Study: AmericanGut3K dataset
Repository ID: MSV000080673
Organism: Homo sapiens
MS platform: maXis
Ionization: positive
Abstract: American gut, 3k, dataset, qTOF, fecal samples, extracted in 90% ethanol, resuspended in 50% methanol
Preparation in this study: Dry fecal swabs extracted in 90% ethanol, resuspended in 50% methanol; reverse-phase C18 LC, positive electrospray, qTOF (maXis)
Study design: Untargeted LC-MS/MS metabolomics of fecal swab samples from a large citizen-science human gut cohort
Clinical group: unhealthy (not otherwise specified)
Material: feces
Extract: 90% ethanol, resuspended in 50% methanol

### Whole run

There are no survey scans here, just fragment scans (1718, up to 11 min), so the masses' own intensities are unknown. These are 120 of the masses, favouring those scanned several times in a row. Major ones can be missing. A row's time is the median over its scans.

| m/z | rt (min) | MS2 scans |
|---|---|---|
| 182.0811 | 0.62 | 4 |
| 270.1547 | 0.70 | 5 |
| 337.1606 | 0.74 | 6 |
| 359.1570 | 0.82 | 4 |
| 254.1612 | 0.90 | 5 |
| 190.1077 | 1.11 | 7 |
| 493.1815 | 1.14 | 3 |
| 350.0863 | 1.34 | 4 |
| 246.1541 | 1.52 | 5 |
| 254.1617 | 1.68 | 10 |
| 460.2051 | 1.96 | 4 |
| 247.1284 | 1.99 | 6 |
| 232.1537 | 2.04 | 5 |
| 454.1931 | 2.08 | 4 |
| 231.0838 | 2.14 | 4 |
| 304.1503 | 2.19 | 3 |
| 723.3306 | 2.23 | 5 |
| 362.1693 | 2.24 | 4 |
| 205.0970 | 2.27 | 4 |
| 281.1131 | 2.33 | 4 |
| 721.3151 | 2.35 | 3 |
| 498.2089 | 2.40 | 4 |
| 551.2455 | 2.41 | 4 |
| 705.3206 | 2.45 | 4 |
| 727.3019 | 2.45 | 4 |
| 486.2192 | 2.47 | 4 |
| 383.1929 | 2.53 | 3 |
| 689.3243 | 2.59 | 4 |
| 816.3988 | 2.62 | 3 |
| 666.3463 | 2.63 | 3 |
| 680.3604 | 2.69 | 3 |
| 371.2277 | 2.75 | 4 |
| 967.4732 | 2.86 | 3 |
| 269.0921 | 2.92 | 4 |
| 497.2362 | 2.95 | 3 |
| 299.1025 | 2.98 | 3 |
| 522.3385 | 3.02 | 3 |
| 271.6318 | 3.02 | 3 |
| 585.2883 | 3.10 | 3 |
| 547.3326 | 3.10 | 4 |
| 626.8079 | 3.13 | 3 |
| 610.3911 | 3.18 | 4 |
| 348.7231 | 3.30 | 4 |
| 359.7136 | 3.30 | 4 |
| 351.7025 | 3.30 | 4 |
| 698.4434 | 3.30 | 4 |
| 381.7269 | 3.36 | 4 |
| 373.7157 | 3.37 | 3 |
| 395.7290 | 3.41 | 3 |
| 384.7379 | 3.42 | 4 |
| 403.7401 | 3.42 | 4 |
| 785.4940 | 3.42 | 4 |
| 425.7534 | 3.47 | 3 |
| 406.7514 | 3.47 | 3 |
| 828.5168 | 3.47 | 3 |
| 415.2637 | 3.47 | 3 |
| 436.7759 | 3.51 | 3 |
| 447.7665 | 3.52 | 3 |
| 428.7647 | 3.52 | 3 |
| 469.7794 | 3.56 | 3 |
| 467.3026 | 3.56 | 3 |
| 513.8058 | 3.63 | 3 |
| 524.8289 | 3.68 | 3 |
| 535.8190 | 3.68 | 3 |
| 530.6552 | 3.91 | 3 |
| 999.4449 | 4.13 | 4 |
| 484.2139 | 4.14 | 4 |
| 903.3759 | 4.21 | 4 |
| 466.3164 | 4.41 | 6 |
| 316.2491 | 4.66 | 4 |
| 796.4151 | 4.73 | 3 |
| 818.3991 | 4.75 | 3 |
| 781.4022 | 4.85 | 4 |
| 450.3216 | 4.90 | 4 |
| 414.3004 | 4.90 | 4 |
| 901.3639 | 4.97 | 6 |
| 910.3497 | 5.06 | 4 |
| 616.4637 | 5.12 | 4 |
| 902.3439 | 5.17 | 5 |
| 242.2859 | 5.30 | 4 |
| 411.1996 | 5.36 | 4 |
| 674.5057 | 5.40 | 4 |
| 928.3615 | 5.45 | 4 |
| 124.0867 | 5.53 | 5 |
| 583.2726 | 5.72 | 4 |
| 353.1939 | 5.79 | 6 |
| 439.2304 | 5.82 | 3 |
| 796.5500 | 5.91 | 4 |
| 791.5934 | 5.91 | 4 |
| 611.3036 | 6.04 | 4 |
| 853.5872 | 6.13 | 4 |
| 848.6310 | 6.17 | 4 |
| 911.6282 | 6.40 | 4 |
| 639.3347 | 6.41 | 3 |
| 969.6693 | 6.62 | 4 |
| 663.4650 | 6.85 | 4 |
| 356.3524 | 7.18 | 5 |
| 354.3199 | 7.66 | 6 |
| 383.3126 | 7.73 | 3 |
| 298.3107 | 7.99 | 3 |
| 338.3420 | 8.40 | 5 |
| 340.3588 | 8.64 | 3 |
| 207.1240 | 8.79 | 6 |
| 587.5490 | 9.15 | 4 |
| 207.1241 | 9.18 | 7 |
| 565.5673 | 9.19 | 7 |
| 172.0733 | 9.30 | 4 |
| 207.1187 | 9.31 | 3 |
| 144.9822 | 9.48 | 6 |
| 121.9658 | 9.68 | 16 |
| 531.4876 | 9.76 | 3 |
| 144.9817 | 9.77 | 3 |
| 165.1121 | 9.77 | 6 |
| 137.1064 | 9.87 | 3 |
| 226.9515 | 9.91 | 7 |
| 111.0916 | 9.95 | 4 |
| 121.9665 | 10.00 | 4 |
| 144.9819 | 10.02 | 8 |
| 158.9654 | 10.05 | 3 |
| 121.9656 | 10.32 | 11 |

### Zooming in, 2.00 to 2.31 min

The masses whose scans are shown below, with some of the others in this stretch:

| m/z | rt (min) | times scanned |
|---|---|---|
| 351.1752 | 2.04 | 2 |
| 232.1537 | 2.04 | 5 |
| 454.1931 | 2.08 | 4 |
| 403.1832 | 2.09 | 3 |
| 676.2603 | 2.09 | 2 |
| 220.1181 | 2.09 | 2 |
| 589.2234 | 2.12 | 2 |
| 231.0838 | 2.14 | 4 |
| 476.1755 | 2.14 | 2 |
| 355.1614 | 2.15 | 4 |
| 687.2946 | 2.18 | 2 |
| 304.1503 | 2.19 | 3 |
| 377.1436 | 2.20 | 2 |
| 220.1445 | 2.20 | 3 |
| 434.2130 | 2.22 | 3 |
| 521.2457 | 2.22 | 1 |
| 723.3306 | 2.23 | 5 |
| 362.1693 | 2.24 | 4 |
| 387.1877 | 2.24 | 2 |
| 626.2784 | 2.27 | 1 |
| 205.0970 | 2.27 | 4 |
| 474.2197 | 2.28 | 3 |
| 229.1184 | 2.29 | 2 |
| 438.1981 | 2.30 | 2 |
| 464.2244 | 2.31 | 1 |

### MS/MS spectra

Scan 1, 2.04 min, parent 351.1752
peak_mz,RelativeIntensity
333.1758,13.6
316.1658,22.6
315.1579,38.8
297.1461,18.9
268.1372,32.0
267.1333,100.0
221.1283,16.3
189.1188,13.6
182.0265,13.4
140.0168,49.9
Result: Tentative composition C14H27N2O8+. This scan alone may not settle the call.

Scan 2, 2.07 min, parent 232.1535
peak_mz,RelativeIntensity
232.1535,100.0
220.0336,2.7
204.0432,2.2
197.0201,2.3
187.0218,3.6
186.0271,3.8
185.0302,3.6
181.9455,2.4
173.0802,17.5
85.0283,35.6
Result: Tentative composition C11H22NO4+. Confidence 0.84.
Assigned peaks: 85.0283 C4H5O2+ | 173.0802 C8H13O4+ (C3H9N lost) | 232.1535 C11H22NO4+ (precursor)

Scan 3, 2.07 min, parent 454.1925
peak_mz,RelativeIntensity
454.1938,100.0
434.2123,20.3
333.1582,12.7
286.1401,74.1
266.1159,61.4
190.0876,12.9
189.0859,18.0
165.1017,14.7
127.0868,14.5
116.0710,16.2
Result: Low-mass fragments fit 127.0868 C6H11N2O+, 116.0710 C5H10NO2+.

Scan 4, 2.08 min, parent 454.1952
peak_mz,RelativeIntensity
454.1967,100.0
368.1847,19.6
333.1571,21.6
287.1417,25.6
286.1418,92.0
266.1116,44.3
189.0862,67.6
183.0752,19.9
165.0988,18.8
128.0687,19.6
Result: Not annotated.

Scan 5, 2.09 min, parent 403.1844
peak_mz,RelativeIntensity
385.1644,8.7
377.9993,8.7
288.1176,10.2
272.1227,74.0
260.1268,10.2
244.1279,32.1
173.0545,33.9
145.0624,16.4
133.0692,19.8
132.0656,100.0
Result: Low-mass fragments fit 173.0545 C6H9N2O4+, 132.0656 C5H10NO3+.

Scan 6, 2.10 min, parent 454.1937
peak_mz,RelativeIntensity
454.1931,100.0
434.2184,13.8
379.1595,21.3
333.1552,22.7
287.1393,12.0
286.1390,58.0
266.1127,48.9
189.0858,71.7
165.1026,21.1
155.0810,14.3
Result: Tentative composition C19H28N5O8+. This ion alone may not settle the call. Confidence 0.65.
Assigned peaks: 155.0810 C7H11N2O2+ | 165.1026 C9H13N2O+ | 189.0858 C7H13N2O4+ | 266.1127 C12H16N3O4+ | 286.1390 C12H20N3O5+ | 287.1393 C16H19N2O3+ | 379.1595 C17H23N4O6+ (C2H5NO2 lost) | 454.1931 C19H28N5O8+ (precursor)

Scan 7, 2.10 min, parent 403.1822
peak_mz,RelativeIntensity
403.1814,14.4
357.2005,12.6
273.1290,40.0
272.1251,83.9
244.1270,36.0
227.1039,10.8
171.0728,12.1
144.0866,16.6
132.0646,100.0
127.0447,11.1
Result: Low-mass fragments fit 132.0646 C5H10NO3+.

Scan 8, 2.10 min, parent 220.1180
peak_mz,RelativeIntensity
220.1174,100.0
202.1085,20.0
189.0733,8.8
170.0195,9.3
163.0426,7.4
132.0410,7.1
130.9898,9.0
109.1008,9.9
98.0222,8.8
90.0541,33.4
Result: [M+H]+ of C9H17NO5; a weak lead is pantothenic acid, CC(C)(CO)C(O)C(=O)NCCC(=O)O or something close to it.

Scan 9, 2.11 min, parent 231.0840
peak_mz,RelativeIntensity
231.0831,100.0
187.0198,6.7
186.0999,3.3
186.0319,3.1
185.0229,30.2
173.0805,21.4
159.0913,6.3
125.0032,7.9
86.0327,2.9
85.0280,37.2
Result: Low-mass fragments fit 159.0913 C10H11N2+, 85.0280 C4H5O2+.

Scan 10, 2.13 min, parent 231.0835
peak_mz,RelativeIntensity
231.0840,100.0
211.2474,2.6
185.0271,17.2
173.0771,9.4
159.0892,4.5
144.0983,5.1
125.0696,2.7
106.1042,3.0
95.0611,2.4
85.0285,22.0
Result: Unknown.

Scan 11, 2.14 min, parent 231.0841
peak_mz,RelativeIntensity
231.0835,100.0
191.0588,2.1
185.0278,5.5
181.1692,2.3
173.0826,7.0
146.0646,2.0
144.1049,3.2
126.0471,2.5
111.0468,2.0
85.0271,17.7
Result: Mass differences fit C6H10O4 to 85.0271.

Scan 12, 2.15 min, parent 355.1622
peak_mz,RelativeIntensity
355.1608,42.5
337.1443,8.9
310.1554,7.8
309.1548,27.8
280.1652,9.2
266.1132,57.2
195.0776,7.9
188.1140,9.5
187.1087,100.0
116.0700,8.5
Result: Tentative composition C18H24N2NaO4+. Confidence 0.54.
Assigned peaks: 116.0700 C5H10NO2+ | 187.1087 C11H16NaO+ | 195.0776 C12H12NaO+ | 280.1652 C17H23NNaO+ (CHNO3 lost) | 355.1608 C18H24N2NaO4+ (precursor)

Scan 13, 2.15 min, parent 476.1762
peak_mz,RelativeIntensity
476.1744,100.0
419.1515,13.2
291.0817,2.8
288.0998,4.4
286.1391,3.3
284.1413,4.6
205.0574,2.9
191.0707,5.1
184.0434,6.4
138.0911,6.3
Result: Low-mass fragments fit 138.0911 C8H12NO+.

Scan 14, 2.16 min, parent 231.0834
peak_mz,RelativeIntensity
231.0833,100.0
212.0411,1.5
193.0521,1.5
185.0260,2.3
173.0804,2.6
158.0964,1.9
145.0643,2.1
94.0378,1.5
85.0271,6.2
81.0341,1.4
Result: Tentative composition C8H16NaO6+. This ion alone may not settle the call.

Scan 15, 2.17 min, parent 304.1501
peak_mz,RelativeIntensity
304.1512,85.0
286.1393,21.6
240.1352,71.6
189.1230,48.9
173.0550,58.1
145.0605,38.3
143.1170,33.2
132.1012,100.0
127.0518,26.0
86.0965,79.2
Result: Likely formula C12H21N3O6 ([M+H]+, ion C12H22N3O6+). Confidence 0.98. Class: Polypeptides.
Candidates for C12H21N3O6 [M+H]+, with the chance of each: Asp-Gly-Leu, CC(C)CC(NC(=O)CNC(=O)C(N)CC(=O)O)C(=O)O 16% | Asp-Gly-Ile, CCC(C)C(NC(=O)CNC(=O)C(N)CC(=O)O)C(=O)O 9% | other 75%
Assigned peaks: 86.0965 C5H12N+ | 132.1012 C6H14NO2+ | 143.1170 C7H15N2O+ | 145.0605 C5H9N2O3+ | 173.0550 C6H9N2O4+ | 189.1230 C8H17N2O3+ | 286.1393 C12H20N3O5+ (H2O lost) | 304.1512 C12H22N3O6+ (precursor)

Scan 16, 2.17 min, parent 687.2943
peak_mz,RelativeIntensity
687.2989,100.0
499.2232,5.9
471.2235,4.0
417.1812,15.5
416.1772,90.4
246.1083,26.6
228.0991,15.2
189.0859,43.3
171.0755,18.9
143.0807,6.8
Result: Low-mass fragments fit 171.0755 C7H11N2O3+, 143.0807 C6H11N2O2+.

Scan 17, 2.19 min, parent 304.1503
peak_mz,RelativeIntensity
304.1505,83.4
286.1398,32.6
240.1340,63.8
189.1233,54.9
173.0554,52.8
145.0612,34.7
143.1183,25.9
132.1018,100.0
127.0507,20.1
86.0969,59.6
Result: Likely formula C12H21N3O6 ([M+H]+, ion C12H22N3O6+). Confidence 0.97. Class: Polypeptides.
Candidates for C12H21N3O6 [M+H]+, with the chance of each: Asp-Gly-Leu, CC(C)CC(NC(=O)CNC(=O)C(N)CC(=O)O)C(=O)O 16% | Asp-Gly-Ile, CCC(C)C(NC(=O)CNC(=O)C(N)CC(=O)O)C(=O)O 9% | other 75%
Assigned peaks: 86.0969 C5H12N+ | 127.0507 C5H7N2O2+ | 132.1018 C6H14NO2+ | 143.1183 C7H15N2O+ | 145.0612 C5H9N2O3+ | 173.0554 C6H9N2O4+ | 189.1233 C8H17N2O3+ | 240.1340 C11H18N3O3+ (CH2O2 + H2O lost) | 286.1398 C12H20N3O5+ (H2O lost) | 304.1505 C12H22N3O6+ (precursor)

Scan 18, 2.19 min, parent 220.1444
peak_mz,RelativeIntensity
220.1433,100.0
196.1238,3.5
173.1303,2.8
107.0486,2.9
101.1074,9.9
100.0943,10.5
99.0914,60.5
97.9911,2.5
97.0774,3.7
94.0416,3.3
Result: Low-mass fragments fit 101.1074 C5H13N2+, 99.0914 C5H11N2+. Ranked ion formulas (unconfirmed): C12H18N3O+, score 0.20.

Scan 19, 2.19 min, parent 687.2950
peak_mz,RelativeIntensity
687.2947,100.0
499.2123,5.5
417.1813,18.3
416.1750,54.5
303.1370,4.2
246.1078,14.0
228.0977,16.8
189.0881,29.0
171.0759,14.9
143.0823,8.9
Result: Tentative composition C27H43N8O13+. Confidence 0.69.
Assigned peaks: 171.0759 C7H11N2O3+ | 189.0881 C8H9N6+ | 246.1078 C9H16N3O5+ | 687.2947 C27H43N8O13+ (precursor)

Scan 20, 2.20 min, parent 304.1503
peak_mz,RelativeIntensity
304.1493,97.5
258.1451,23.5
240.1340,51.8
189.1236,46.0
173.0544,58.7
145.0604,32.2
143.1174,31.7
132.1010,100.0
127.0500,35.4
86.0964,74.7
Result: Likely formula C12H21N3O6 ([M+H]+, ion C12H22N3O6+). Confidence 0.98. Class: Polypeptides.
Candidates for C12H21N3O6 [M+H]+, with the chance of each: Asp-Gly-Leu, CC(C)CC(NC(=O)CNC(=O)C(N)CC(=O)O)C(=O)O 16% | Asp-Gly-Ile, CCC(C)C(NC(=O)CNC(=O)C(N)CC(=O)O)C(=O)O 9% | other 75%
Assigned peaks: 86.0964 C5H12N+ | 127.0500 C5H7N2O2+ | 132.1010 C6H14NO2+ | 143.1174 C7H15N2O+ | 145.0604 C5H9N2O3+ | 173.0544 C6H9N2O4+ | 189.1236 C8H17N2O3+ | 240.1340 C11H18N3O3+ (CH2O2 + H2O lost) | 258.1451 C11H20N3O4+ (CH2O2 lost) | 304.1493 C12H22N3O6+ (precursor)

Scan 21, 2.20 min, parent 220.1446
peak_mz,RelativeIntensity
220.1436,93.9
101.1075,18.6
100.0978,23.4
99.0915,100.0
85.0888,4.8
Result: Tentative composition C12H18N3O+. Confidence 0.68.
Assigned peaks: 99.0915 C5H11N2+ | 101.1075 C5H13N2+ | 220.1436 C12H18N3O+ (precursor)

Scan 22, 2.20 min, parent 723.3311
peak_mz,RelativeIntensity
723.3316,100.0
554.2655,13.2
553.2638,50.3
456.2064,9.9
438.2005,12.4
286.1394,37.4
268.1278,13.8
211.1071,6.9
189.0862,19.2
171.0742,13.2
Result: Tentative composition C31H47N8O12+. Confidence 0.61.
Candidates for C31H46N8O12 [M+H]+, with the chance of each: O=C(O)CNC(=O)C1CC(O)CN1C(=O)C1CCCN1C(=O)CNC(=O)C1CC(O)CN1C(=O)C1CCCN1C(=O)CNC(=O)C1CC(O)CN1 (in silico) 11% | other 89%
Assigned peaks: 189.0862 C7H13N2O4+ | 211.1071 C10H15N2O3+ | 268.1278 C12H18N3O4+ | 438.2005 C24H28N3O5+ | 723.3316 C31H47N8O12+ (precursor)

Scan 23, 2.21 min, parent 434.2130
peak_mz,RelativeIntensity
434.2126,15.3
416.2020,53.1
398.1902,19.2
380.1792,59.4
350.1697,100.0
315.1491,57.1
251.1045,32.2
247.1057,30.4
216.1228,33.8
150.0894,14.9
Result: Likely formula C18H31N3O9 ([M+H]+, ion C18H32N3O9+). Confidence 0.82.
Candidates for C18H31N3O9 [M+H]+, with the chance of each: CC(C)C(NCC(=O)C(O)C(O)C(O)CO)C(=O)NCC(=O)N1CCCC1C(=O)O (in silico) 15% | other 85%
Assigned peaks: 216.1228 C10H18NO4+ | 350.1697 C17H24N3O5+ | 380.1792 C18H26N3O6+ (3 H2O lost) | 398.1902 C18H28N3O7+ (2 H2O lost) | 416.2020 C18H30N3O8+ (H2O lost) | 434.2126 C18H32N3O9+ (precursor)

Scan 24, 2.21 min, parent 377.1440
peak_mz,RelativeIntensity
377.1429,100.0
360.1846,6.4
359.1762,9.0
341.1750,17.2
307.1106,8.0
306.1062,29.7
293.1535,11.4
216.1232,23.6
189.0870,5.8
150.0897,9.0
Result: Unknown.

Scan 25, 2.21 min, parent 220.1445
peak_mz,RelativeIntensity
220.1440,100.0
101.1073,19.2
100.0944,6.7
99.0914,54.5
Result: Low-mass fragments fit 101.1073 C5H13N2+, 99.0914 C5H11N2+. Ranked ion formulas (unconfirmed): C12H18N3O+, score 0.14.

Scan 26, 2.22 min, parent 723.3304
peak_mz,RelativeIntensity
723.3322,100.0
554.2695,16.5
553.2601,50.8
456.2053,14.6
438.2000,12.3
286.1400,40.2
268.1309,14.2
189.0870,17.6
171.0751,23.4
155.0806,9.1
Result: Tentative composition C31H47N8O12+. Confidence 0.61.
Candidates for C31H46N8O12 [M+H]+, with the chance of each: O=C(O)CNC(=O)C1CC(O)CN1C(=O)C1CCCN1C(=O)CNC(=O)C1CC(O)CN1C(=O)C1CCCN1C(=O)CNC(=O)C1CC(O)CN1 (in silico) 11% | other 89%
Assigned peaks: 155.0806 C7H11N2O2+ | 553.2601 C24H37N6O9+ | 723.3322 C31H47N8O12+ (precursor)

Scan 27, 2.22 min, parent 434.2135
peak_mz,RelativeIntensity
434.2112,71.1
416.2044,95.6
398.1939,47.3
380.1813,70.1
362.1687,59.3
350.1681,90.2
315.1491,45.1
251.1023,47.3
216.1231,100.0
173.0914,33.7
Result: Likely formula C18H31N3O9 ([M+H]+, ion C18H32N3O9+). Confidence 0.82.
Candidates for C18H31N3O9 [M+H]+, with the chance of each: CC(C)C(NCC(=O)C(O)C(O)C(O)CO)C(=O)NCC(=O)N1CCCC1C(=O)O (in silico) 15% | other 85%
Assigned peaks: 173.0914 C7H13N2O3+ | 216.1231 C10H18NO4+ | 362.1687 C18H24N3O5+ | 380.1813 C18H26N3O6+ (3 H2O lost) | 434.2112 C18H32N3O9+ (precursor)

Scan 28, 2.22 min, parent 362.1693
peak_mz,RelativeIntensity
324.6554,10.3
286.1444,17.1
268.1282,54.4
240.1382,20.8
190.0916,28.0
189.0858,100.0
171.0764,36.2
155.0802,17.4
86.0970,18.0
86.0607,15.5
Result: Tentative composition C16H25N3NaO5+. This ion alone may not settle the call. Confidence 0.62.
Assigned peaks: 86.0607 C4H8NO+ | 86.0970 C5H12N+ | 155.0802 C7H11N2O2+ | 171.0764 C7H11N2O3+ | 189.0858 C7H13N2O4+ | 268.1282 C12H18N3O4+ (C4H7NaO lost)

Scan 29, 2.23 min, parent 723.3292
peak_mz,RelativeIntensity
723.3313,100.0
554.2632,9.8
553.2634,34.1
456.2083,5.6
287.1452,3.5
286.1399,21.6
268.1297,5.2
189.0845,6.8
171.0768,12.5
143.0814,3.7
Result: Tentative composition C31H47N8O12+. Confidence 0.61.
Candidates for C31H46N8O12 [M+H]+, with the chance of each: O=C(O)CNC(=O)C1CC(O)CN1C(=O)C1CCCN1C(=O)CNC(=O)C1CC(O)CN1C(=O)C1CCCN1C(=O)CNC(=O)C1CC(O)CN1 (in silico) 11% | other 89%
Assigned peaks: 143.0814 C6H11N2O2+ | 171.0768 C7H11N2O3+ | 554.2632 C21H40N5O12+ | 723.3313 C31H47N8O12+ (precursor)

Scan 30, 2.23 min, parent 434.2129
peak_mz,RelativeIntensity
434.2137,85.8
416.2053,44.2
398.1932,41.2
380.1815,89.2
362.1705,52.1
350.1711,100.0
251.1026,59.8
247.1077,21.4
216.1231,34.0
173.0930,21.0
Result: Likely formula C18H31N3O9 ([M+H]+, ion C18H32N3O9+). Confidence 0.84.
Candidates for C18H31N3O9 [M+H]+, with the chance of each: CC(C)C(NCC(=O)C(O)C(O)C(O)CO)C(=O)NCC(=O)N1CCCC1C(=O)O (in silico) 15% | other 85%
Assigned peaks: 216.1231 C10H18NO4+ | 350.1711 C17H24N3O5+ | 362.1705 C18H24N3O5+ | 380.1815 C18H26N3O6+ (3 H2O lost) | 398.1932 C18H28N3O7+ (2 H2O lost) | 434.2137 C18H32N3O9+ (precursor)

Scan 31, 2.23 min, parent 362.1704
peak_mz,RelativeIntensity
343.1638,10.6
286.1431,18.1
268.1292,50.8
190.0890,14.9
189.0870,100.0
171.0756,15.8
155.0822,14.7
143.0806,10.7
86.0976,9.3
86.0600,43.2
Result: Low-mass fragments fit 171.0756 C7H11N2O3+, 143.0806 C6H11N2O2+, 86.0600 C4H8NO+.

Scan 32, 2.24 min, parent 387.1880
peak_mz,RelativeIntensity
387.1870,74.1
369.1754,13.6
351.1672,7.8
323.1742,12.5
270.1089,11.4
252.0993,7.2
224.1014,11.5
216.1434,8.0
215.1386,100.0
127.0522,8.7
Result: Tentative composition C16H27N4O7+. This scan alone may not settle the call. Confidence 0.74.
Assigned peaks: 215.1386 C10H19N2O3+ | 224.1014 C10H14N3O3+ | 351.1672 C16H23N4O5+ (2 H2O lost) | 369.1754 C16H25N4O6+ (H2O lost) | 387.1870 C16H27N4O7+ (precursor)

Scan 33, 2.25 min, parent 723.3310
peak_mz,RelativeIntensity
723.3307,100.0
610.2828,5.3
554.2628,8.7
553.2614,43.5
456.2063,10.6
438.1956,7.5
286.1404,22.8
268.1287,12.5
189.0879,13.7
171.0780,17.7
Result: Tentative composition C31H47N8O12+. Confidence 0.61.
Candidates for C31H46N8O12 [M+H]+, with the chance of each: O=C(O)CNC(=O)C1CC(O)CN1C(=O)C1CCCN1C(=O)CNC(=O)C1CC(O)CN1C(=O)C1CCCN1C(=O)CNC(=O)C1CC(O)CN1 (in silico) 11% | other 89%
Assigned peaks: 171.0780 C10H9N3+• | 189.0879 C8H9N6+ | 723.3307 C31H47N8O12+ (precursor)

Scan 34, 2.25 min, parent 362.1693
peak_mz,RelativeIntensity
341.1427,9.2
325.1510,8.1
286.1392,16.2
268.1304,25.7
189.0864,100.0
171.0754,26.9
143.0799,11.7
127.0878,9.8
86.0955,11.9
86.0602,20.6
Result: Low-mass fragments fit 171.0754 C7H11N2O3+, 86.0955 C5H12N+, 86.0602 C4H8NO+.

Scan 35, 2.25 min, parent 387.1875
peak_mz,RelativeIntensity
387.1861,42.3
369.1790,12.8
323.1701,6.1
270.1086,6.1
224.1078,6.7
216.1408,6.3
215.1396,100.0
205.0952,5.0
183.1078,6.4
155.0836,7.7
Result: Tentative composition C16H27N4O7+. Confidence 0.61.
Candidates for C16H26N4O7 [M+H]+, with the chance of each: CCCC(NC(=O)C1CCCN1C(=O)C(CC(=O)O)NC(=O)CN)C(=O)O (in silico) 5% | CC(C)C(NC(=O)C1CCCN1C(=O)CNC(=O)C(N)CC(=O)O)C(=O)O (in silico) 3% | CC(C)C(NC(=O)C1CCCN1C(=O)C(CC(=O)O)NC(=O)CN)C(=O)O (in silico) 3% | other 89%
Assigned peaks: 183.1078 C4H15N4O4+ | 215.1396 C10H19N2O3+ | 270.1086 C11H16N3O5+ | 323.1701 C15H23N4O4+ (CH2O2 + H2O lost) | 387.1861 C16H27N4O7+ (precursor)

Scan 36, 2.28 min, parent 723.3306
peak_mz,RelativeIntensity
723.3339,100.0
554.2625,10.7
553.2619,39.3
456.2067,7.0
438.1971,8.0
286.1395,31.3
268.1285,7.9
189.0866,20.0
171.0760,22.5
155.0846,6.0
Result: Low-mass fragments fit 171.0760 C7H11N2O3+, 155.0846 C12H11+. Ranked ion formulas (unconfirmed): C30H51N4O16+, score 0.14.

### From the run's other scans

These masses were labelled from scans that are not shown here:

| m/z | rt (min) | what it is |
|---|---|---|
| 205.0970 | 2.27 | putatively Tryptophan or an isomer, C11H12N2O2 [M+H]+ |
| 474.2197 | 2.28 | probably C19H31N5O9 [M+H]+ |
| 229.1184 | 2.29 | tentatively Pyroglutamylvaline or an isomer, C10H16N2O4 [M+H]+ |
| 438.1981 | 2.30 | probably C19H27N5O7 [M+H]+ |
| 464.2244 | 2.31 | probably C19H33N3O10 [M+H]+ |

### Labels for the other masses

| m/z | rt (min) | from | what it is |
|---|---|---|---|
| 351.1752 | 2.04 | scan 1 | tentatively C14H27N2O8+ |
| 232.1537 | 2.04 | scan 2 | tentatively C11H22NO4+ |
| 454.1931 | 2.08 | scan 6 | tentatively C19H28N5O8+ |
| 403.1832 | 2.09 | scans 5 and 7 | unknown |
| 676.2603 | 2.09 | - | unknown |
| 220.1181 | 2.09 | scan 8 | tentatively pantothenic acid or an isomer, C9H17NO5 [M+H]+ |
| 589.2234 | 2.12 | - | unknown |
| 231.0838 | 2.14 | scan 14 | tentatively C8H16NaO6+ |
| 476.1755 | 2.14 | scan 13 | unknown |
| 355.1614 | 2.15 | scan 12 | tentatively C18H24N2NaO4+ |
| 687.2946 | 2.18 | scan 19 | tentatively C27H43N8O13+ |
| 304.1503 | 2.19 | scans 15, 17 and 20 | probably C12H21N3O6 [M+H]+ |
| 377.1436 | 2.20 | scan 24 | unknown |
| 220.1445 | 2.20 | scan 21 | tentatively C12H18N3O+ |
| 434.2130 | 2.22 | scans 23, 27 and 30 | probably C18H31N3O9 [M+H]+ |
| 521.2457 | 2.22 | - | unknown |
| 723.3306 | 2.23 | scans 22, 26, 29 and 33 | tentatively C31H47N8O12+ |
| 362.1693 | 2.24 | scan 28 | tentatively C16H25N3NaO5+ |
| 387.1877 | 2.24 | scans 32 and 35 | tentatively C16H27N4O7+ |
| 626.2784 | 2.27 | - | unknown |